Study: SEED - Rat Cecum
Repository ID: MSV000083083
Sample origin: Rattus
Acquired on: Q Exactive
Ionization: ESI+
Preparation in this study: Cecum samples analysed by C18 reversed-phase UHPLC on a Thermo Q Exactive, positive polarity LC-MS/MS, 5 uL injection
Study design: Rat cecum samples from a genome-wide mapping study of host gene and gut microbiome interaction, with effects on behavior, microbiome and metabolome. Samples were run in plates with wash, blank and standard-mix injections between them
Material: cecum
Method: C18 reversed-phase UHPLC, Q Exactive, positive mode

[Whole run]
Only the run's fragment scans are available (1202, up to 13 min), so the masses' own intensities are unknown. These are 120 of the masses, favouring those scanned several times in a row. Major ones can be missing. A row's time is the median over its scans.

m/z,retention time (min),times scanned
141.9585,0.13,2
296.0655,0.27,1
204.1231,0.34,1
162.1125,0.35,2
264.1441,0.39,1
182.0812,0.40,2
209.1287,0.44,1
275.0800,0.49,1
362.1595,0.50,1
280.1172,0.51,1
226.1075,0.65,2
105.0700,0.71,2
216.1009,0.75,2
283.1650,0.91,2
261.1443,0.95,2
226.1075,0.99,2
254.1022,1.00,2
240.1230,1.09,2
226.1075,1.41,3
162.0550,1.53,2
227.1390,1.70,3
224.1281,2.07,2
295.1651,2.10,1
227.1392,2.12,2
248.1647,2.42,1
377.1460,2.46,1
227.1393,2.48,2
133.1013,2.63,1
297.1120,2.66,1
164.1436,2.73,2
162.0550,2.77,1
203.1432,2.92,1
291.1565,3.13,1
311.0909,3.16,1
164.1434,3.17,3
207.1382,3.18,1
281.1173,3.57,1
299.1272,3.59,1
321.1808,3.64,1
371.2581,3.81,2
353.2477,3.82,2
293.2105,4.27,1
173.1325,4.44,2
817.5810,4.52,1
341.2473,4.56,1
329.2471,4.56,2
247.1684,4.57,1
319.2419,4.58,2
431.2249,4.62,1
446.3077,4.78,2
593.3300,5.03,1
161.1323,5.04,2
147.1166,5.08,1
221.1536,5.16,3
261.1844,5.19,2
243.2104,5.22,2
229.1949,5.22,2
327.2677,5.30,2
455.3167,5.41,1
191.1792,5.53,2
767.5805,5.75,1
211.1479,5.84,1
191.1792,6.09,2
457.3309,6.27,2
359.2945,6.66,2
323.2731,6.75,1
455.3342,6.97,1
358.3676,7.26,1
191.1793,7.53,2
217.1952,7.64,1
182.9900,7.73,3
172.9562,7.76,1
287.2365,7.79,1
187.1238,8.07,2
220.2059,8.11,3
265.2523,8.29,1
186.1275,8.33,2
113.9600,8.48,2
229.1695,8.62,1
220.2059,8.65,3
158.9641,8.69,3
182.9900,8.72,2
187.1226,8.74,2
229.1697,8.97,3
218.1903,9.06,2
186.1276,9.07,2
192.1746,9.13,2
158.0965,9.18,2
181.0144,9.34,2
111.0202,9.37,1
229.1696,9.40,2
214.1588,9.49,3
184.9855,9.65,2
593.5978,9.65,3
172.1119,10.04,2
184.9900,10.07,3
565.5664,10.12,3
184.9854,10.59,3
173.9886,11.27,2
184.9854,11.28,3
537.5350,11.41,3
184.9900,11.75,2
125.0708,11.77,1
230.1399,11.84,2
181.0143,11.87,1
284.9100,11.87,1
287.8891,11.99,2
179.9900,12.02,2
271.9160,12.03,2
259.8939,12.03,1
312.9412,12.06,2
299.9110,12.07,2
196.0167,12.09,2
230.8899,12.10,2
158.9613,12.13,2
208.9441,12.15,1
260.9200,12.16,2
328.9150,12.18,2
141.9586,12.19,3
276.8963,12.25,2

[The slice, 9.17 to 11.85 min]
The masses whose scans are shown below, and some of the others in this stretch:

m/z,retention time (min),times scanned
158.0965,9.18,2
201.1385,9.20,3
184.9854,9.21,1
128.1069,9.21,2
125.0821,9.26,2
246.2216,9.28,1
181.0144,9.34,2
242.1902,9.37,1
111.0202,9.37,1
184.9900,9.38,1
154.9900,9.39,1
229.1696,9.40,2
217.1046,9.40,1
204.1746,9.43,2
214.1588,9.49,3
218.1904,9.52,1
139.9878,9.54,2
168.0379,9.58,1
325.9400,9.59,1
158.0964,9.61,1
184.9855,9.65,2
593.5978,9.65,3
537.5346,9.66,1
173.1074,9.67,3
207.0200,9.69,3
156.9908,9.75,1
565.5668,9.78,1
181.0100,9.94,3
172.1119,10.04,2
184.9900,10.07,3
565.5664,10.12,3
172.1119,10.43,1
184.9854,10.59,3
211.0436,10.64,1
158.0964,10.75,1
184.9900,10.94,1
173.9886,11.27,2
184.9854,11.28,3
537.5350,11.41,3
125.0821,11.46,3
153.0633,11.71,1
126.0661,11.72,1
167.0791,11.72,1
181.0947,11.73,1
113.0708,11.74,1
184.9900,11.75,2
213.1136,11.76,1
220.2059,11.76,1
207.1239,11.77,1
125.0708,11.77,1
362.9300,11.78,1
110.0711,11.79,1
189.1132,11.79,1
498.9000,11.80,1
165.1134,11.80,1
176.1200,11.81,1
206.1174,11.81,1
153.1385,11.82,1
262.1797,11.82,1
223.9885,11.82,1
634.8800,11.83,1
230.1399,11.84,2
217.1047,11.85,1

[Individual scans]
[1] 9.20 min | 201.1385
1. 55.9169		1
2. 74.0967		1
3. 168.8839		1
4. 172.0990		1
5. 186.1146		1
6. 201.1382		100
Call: Ion C13H17N2+, likely [M+H]+ of C13H16N2; structure open.
Ranked candidates for C13H16N2 [M+H]+:
0.06 8-ethyl-2,3-dimethylquinolin-5-amine, CCc1ccc(N)c2cc(C)c(C)nc12
0.04 3-ethyl-1,6,8-trimethyl-2,7-naphthyridine, CCc1cc2cc(C)nc(C)c2c(C)n1
0.90 none of these
Assigned peaks:
m/z 201.1382 C13H17N2+ precursor
m/z 186.1146 C12H14N2+•
m/z 172.0990 C11H12N2+•
m/z 74.0967 C4H12N+

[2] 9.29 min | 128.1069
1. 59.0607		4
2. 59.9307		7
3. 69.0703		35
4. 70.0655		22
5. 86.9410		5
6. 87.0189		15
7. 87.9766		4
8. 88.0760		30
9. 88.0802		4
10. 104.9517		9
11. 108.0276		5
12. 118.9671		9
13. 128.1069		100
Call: Ion formula C7H14NO+; adduct and structure open.
Ranked candidates for C7H13NO [M+H]+:
0.13 1-acetylpiperidine, CC(=O)N1CCCCC1
0.87 none of these
Assigned peaks:
m/z 128.1069 C7H14NO+ precursor
m/z 88.0760 C4H10NO+ loss of C3H4
m/z 70.0655 C4H8N+ loss of C3H6O
m/z 69.0703 C5H9+ loss of C2H5NO

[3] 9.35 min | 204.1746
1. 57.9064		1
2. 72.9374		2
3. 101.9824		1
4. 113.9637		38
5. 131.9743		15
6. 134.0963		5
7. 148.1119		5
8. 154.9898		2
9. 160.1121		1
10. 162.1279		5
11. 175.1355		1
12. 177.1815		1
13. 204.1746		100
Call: Tentative composition C14H22N+. This scan alone may not settle the call.

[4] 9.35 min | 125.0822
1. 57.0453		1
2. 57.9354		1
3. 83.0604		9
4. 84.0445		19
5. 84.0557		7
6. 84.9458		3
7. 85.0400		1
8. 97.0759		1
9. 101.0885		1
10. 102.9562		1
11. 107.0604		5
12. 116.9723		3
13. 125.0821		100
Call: Tentative composition C5H9N4+.

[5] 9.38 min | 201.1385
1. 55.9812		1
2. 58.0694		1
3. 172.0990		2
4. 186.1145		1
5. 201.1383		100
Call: Ion C13H17N2+, likely [M+H]+ of C13H16N2; structure open.
Assigned peaks:
m/z 201.1383 C13H17N2+ precursor
m/z 186.1145 C12H14N2+•
m/z 172.0990 C11H12N2+•

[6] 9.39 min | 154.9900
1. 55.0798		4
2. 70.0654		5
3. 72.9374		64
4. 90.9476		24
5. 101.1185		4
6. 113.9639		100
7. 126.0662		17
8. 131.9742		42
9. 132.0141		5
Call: Reads as inorganic or metal-containing ion.

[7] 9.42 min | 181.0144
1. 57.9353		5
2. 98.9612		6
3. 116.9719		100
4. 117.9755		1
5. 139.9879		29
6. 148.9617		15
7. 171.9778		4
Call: Reads as inorganic or metal-containing ion.

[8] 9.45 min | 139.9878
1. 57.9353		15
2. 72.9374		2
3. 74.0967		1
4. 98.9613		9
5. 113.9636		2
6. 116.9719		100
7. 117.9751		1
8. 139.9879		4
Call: Reads as inorganic or metal-containing ion.

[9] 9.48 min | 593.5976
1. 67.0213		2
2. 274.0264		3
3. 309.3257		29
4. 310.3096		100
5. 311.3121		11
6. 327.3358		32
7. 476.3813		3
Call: [M+H]+ of C38H76N2O2; probably CCCCCCCCCCCCCCCCCC(=O)NCCNC(=O)CCCCCCCCCCCCCCCCC or a near isomer.
Assigned peaks:
m/z 327.3358 C20H43N2O+
m/z 310.3096 C20H40NO+
m/z 309.3257 C20H41N2+

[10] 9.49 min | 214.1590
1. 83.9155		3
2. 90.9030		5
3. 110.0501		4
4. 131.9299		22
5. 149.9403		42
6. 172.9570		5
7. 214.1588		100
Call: Reads as inorganic or metal-containing ion.

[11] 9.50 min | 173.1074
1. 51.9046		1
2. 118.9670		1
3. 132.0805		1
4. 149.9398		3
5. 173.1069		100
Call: Tentative composition C11H13N2+. This scan alone may not settle the call.

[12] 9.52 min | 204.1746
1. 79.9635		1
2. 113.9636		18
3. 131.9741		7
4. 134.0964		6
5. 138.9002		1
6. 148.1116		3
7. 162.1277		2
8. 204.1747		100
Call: Tentative composition C14H22N+. This scan alone may not settle the call.

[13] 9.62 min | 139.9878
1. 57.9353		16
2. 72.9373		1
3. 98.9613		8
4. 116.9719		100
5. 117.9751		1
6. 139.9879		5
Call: Reads as inorganic or metal-containing ion.

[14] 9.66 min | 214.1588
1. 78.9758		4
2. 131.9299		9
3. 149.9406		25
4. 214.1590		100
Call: Reads as inorganic or metal-containing ion. This scan alone may not settle the call.

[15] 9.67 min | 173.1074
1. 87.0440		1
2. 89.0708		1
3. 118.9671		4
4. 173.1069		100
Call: Ion formula C11H13N2+; adduct and structure open. This scan alone may not settle the call.

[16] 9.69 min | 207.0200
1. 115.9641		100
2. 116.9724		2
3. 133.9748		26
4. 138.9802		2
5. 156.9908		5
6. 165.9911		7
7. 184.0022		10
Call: Reads as inorganic or metal-containing ion. This scan alone may not settle the call.

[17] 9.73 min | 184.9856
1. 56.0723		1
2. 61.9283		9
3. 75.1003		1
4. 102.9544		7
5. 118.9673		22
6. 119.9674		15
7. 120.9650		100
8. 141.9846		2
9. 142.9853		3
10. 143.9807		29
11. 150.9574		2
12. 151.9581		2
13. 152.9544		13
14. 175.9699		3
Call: Reads as inorganic or metal-containing ion.

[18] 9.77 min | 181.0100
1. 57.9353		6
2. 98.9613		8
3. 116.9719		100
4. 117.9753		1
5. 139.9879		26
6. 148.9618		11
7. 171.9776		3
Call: Reads as inorganic or metal-containing ion.

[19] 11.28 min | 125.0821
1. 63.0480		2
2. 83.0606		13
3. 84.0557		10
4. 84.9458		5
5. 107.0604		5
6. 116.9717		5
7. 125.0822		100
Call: Ion formula C5H9N4+; adduct and structure open.
Assigned peaks:
m/z 125.0822 C5H9N4+ precursor
m/z 84.0557 C3H6N3+ loss of C2H3N
m/z 83.0606 C4H7N2+ loss of CH2N2

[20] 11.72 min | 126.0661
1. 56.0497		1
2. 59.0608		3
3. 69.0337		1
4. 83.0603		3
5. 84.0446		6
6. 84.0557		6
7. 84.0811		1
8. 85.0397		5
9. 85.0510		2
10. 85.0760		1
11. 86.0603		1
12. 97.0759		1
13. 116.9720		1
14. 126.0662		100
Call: Ion formula C5H8N3O+; adduct and structure open.
Assigned peaks:
m/z 126.0662 C5H8N3O+ precursor
m/z 86.0603 C4H8NO+ loss of CN2
m/z 85.0397 C3H5N2O+ loss of C2H3N
m/z 84.0557 C3H6N3+ loss of C2H2O
m/z 84.0446 C4H6NO+ loss of CH2N2
m/z 83.0603 C4H7N2+ loss of HNCO
m/z 69.0337 C4H5O+ loss of CH3N3
m/z 59.0608 C2H7N2+ loss of C3HNO
m/z 56.0497 C3H6N+ loss of C2H2N2O

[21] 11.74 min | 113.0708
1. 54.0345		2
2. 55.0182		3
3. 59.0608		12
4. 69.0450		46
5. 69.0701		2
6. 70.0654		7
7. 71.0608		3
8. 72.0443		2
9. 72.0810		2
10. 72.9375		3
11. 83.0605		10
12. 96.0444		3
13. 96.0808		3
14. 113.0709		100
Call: Ion C5H9N2O+, likely [M+H]+ of C5H8N2O; structure open.
Ranked candidates for C5H8N2O [M+H]+:
0.17 OCCn1ccnc1
0.83 none of these
Assigned peaks:
m/z 113.0709 C5H9N2O+ precursor
m/z 96.0444 C5H6NO+ loss of NH3
m/z 83.0605 C4H7N2+ loss of CH2O
m/z 72.0443 C3H6NO+ loss of C2H3N
m/z 71.0608 C3H7N2+ loss of C2H2O
m/z 70.0654 C4H8N+ loss of HNCO
m/z 69.0450 C3H5N2+ loss of C2H4O
m/z 59.0608 C2H7N2+ loss of C3H2O
m/z 55.0182 C3H3O+ loss of C2H6N2

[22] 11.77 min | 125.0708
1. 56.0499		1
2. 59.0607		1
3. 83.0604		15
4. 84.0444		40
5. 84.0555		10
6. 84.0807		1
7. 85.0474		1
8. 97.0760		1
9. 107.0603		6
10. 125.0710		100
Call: Ion formula C6H9N2O+; adduct and structure open.
Assigned peaks:
m/z 125.0710 C6H9N2O+ precursor
m/z 107.0603 C6H7N2+ loss of H2O
m/z 84.0444 C4H6NO+ loss of C2H3N
m/z 83.0604 C4H7N2+ loss of C2H2O

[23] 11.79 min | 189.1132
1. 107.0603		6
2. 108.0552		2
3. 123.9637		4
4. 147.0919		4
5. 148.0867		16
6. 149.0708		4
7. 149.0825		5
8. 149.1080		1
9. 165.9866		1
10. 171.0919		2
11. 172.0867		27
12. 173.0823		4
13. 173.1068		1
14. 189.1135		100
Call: Ion formula C10H13N4+; adduct and structure open.
Assigned peaks:
m/z 189.1135 C10H13N4+ precursor
m/z 173.0823 C9H9N4+ loss of CH4
m/z 172.0867 C10H10N3+ loss of NH3
m/z 149.1080 C9H13N2+ loss of CN2
m/z 149.0825 C7H9N4+ loss of C3H4
m/z 148.0867 C8H10N3+ loss of C2H3N
m/z 147.0919 C9H11N2+ loss of CH2N2
m/z 108.0552 C5H6N3+ loss of C5H7N
m/z 107.0603 C6H7N2+ loss of C4H6N2

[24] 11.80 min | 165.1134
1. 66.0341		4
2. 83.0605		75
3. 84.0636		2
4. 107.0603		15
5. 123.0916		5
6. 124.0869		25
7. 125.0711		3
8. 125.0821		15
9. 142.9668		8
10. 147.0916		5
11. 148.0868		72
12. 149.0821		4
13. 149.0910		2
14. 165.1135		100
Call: Ion formula C8H13N4+; adduct and structure open.
Assigned peaks:
m/z 165.1135 C8H13N4+ precursor
m/z 149.0821 C7H9N4+ loss of CH4
m/z 148.0868 C8H10N3+ loss of NH3
m/z 125.0821 C5H9N4+ loss of C3H4
m/z 124.0869 C6H10N3+ loss of C2H3N
m/z 123.0916 C7H11N2+ loss of CH2N2
m/z 107.0603 C6H7N2+ loss of C2H6N2
m/z 83.0605 C4H7N2+ loss of C4H6N2
m/z 66.0341 C4H4N+ loss of C4H9N3

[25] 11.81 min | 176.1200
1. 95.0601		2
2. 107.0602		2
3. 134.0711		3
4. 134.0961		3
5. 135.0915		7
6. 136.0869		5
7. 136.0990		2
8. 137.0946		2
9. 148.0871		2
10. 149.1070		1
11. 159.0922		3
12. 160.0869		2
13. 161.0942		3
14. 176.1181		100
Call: Ion formula C10H14N3+; adduct and structure open.
Assigned peaks:
m/z 176.1181 C10H14N3+ precursor
m/z 161.0942 C9H11N3+•
m/z 160.0869 C9H10N3+ loss of CH4
m/z 159.0922 C10H11N2+ loss of NH3
m/z 149.1070 C9H13N2+ loss of HCN
m/z 148.0871 C8H10N3+ loss of C2H4
m/z 137.0946 C7H11N3+•
m/z 136.0990 C8H12N2+•
m/z 136.0869 C7H10N3+ loss of C3H4
m/z 135.0915 C8H11N2+ loss of C2H3N
m/z 134.0961 C9H12N+ loss of CH2N2
m/z 134.0711 C7H8N3+ loss of C3H6
m/z 107.0602 C6H7N2+ loss of C4H7N
m/z 95.0601 C5H7N2+ loss of C5H7N

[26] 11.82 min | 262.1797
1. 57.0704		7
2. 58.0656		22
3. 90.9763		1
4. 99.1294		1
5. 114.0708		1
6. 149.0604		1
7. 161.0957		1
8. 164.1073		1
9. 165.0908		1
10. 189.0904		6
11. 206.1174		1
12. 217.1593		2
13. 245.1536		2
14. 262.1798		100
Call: Ion formula C16H24NO2+; adduct and structure open.
Assigned peaks:
m/z 262.1798 C16H24NO2+ precursor
m/z 245.1536 C16H21O2+ loss of NH3
m/z 217.1593 C15H21O+ loss of CH3NO
m/z 206.1174 C12H16NO2+ loss of C4H8
m/z 189.0904 C12H13O2+ loss of C4H11N
m/z 165.0908 C10H13O2+ loss of C6H11N
m/z 164.1073 C10H14NO+ loss of C6H10O
m/z 161.0957 C11H13O+
m/z 149.0604 C9H9O2+
m/z 58.0656 C3H8N+
m/z 57.0704 C4H9+

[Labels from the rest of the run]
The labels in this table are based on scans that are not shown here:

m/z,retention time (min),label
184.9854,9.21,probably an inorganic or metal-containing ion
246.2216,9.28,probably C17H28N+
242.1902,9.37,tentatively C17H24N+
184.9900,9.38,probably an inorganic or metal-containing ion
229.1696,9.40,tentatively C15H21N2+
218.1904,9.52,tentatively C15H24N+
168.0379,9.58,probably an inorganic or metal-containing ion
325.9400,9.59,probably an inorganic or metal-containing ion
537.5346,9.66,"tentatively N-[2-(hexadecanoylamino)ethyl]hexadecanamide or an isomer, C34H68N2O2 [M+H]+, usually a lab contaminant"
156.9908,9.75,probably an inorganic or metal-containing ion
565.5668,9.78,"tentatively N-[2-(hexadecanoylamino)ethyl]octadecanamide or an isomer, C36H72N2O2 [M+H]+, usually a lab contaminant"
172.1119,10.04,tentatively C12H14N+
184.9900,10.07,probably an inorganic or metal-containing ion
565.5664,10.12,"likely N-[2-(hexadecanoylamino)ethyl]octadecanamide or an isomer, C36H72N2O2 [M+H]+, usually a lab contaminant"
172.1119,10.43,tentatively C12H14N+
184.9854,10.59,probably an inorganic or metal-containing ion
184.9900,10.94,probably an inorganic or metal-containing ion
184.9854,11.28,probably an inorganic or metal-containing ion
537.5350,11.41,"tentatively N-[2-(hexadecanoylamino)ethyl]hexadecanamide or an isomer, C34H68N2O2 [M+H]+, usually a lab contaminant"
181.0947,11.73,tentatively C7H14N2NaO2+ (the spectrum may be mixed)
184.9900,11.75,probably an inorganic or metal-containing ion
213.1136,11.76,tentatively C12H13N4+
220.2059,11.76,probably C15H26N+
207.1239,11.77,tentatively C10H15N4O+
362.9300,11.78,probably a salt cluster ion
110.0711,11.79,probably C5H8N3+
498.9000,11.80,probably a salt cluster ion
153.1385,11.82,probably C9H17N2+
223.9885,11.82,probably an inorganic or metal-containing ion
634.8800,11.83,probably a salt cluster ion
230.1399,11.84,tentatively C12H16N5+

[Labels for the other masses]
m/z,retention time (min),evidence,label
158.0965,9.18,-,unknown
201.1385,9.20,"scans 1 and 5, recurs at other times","probably C13H16N2 [M+H]+ (perhaps background, or a peak's tail)"
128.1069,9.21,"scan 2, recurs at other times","C7H14NO+ (perhaps background, or a peak's tail)"
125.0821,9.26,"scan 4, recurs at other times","tentatively C5H9N4+ (perhaps background, or a peak's tail)"
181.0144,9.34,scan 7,probably an inorganic or metal-containing ion
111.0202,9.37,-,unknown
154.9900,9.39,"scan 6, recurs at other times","probably an inorganic or metal-containing ion (perhaps background, or a peak's tail)"
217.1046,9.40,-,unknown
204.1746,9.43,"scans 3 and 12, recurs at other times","tentatively C14H22N+ (perhaps background, or a peak's tail)"
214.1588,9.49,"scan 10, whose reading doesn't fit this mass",unknown
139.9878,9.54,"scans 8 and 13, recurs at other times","probably an inorganic or metal-containing ion (perhaps background, or a peak's tail)"
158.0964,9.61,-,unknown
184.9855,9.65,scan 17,probably an inorganic or metal-containing ion
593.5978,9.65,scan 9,"likely CCCCCCCCCCCCCCCCCC(=O)NCCNC(=O)CCCCCCCCCCCCCCCCC or an isomer, C38H76N2O2 [M+H]+, usually a lab contaminant"
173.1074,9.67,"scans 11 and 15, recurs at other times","tentatively C11H13N2+ (perhaps background, or a peak's tail)"
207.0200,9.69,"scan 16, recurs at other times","probably an inorganic or metal-containing ion (perhaps background, or a peak's tail)"
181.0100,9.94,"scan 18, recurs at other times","probably an inorganic or metal-containing ion (perhaps background, or a peak's tail)"
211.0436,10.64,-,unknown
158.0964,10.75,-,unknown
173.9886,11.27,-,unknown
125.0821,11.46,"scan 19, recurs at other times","C5H9N4+ (perhaps background, or a peak's tail)"
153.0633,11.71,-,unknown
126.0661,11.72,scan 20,C5H8N3O+
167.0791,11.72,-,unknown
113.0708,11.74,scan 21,probably C5H8N2O [M+H]+
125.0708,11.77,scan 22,C6H9N2O+
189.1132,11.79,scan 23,C10H13N4+
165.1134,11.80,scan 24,C8H13N4+
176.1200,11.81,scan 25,C10H14N3+
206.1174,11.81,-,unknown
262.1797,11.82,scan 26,C16H24NO2+
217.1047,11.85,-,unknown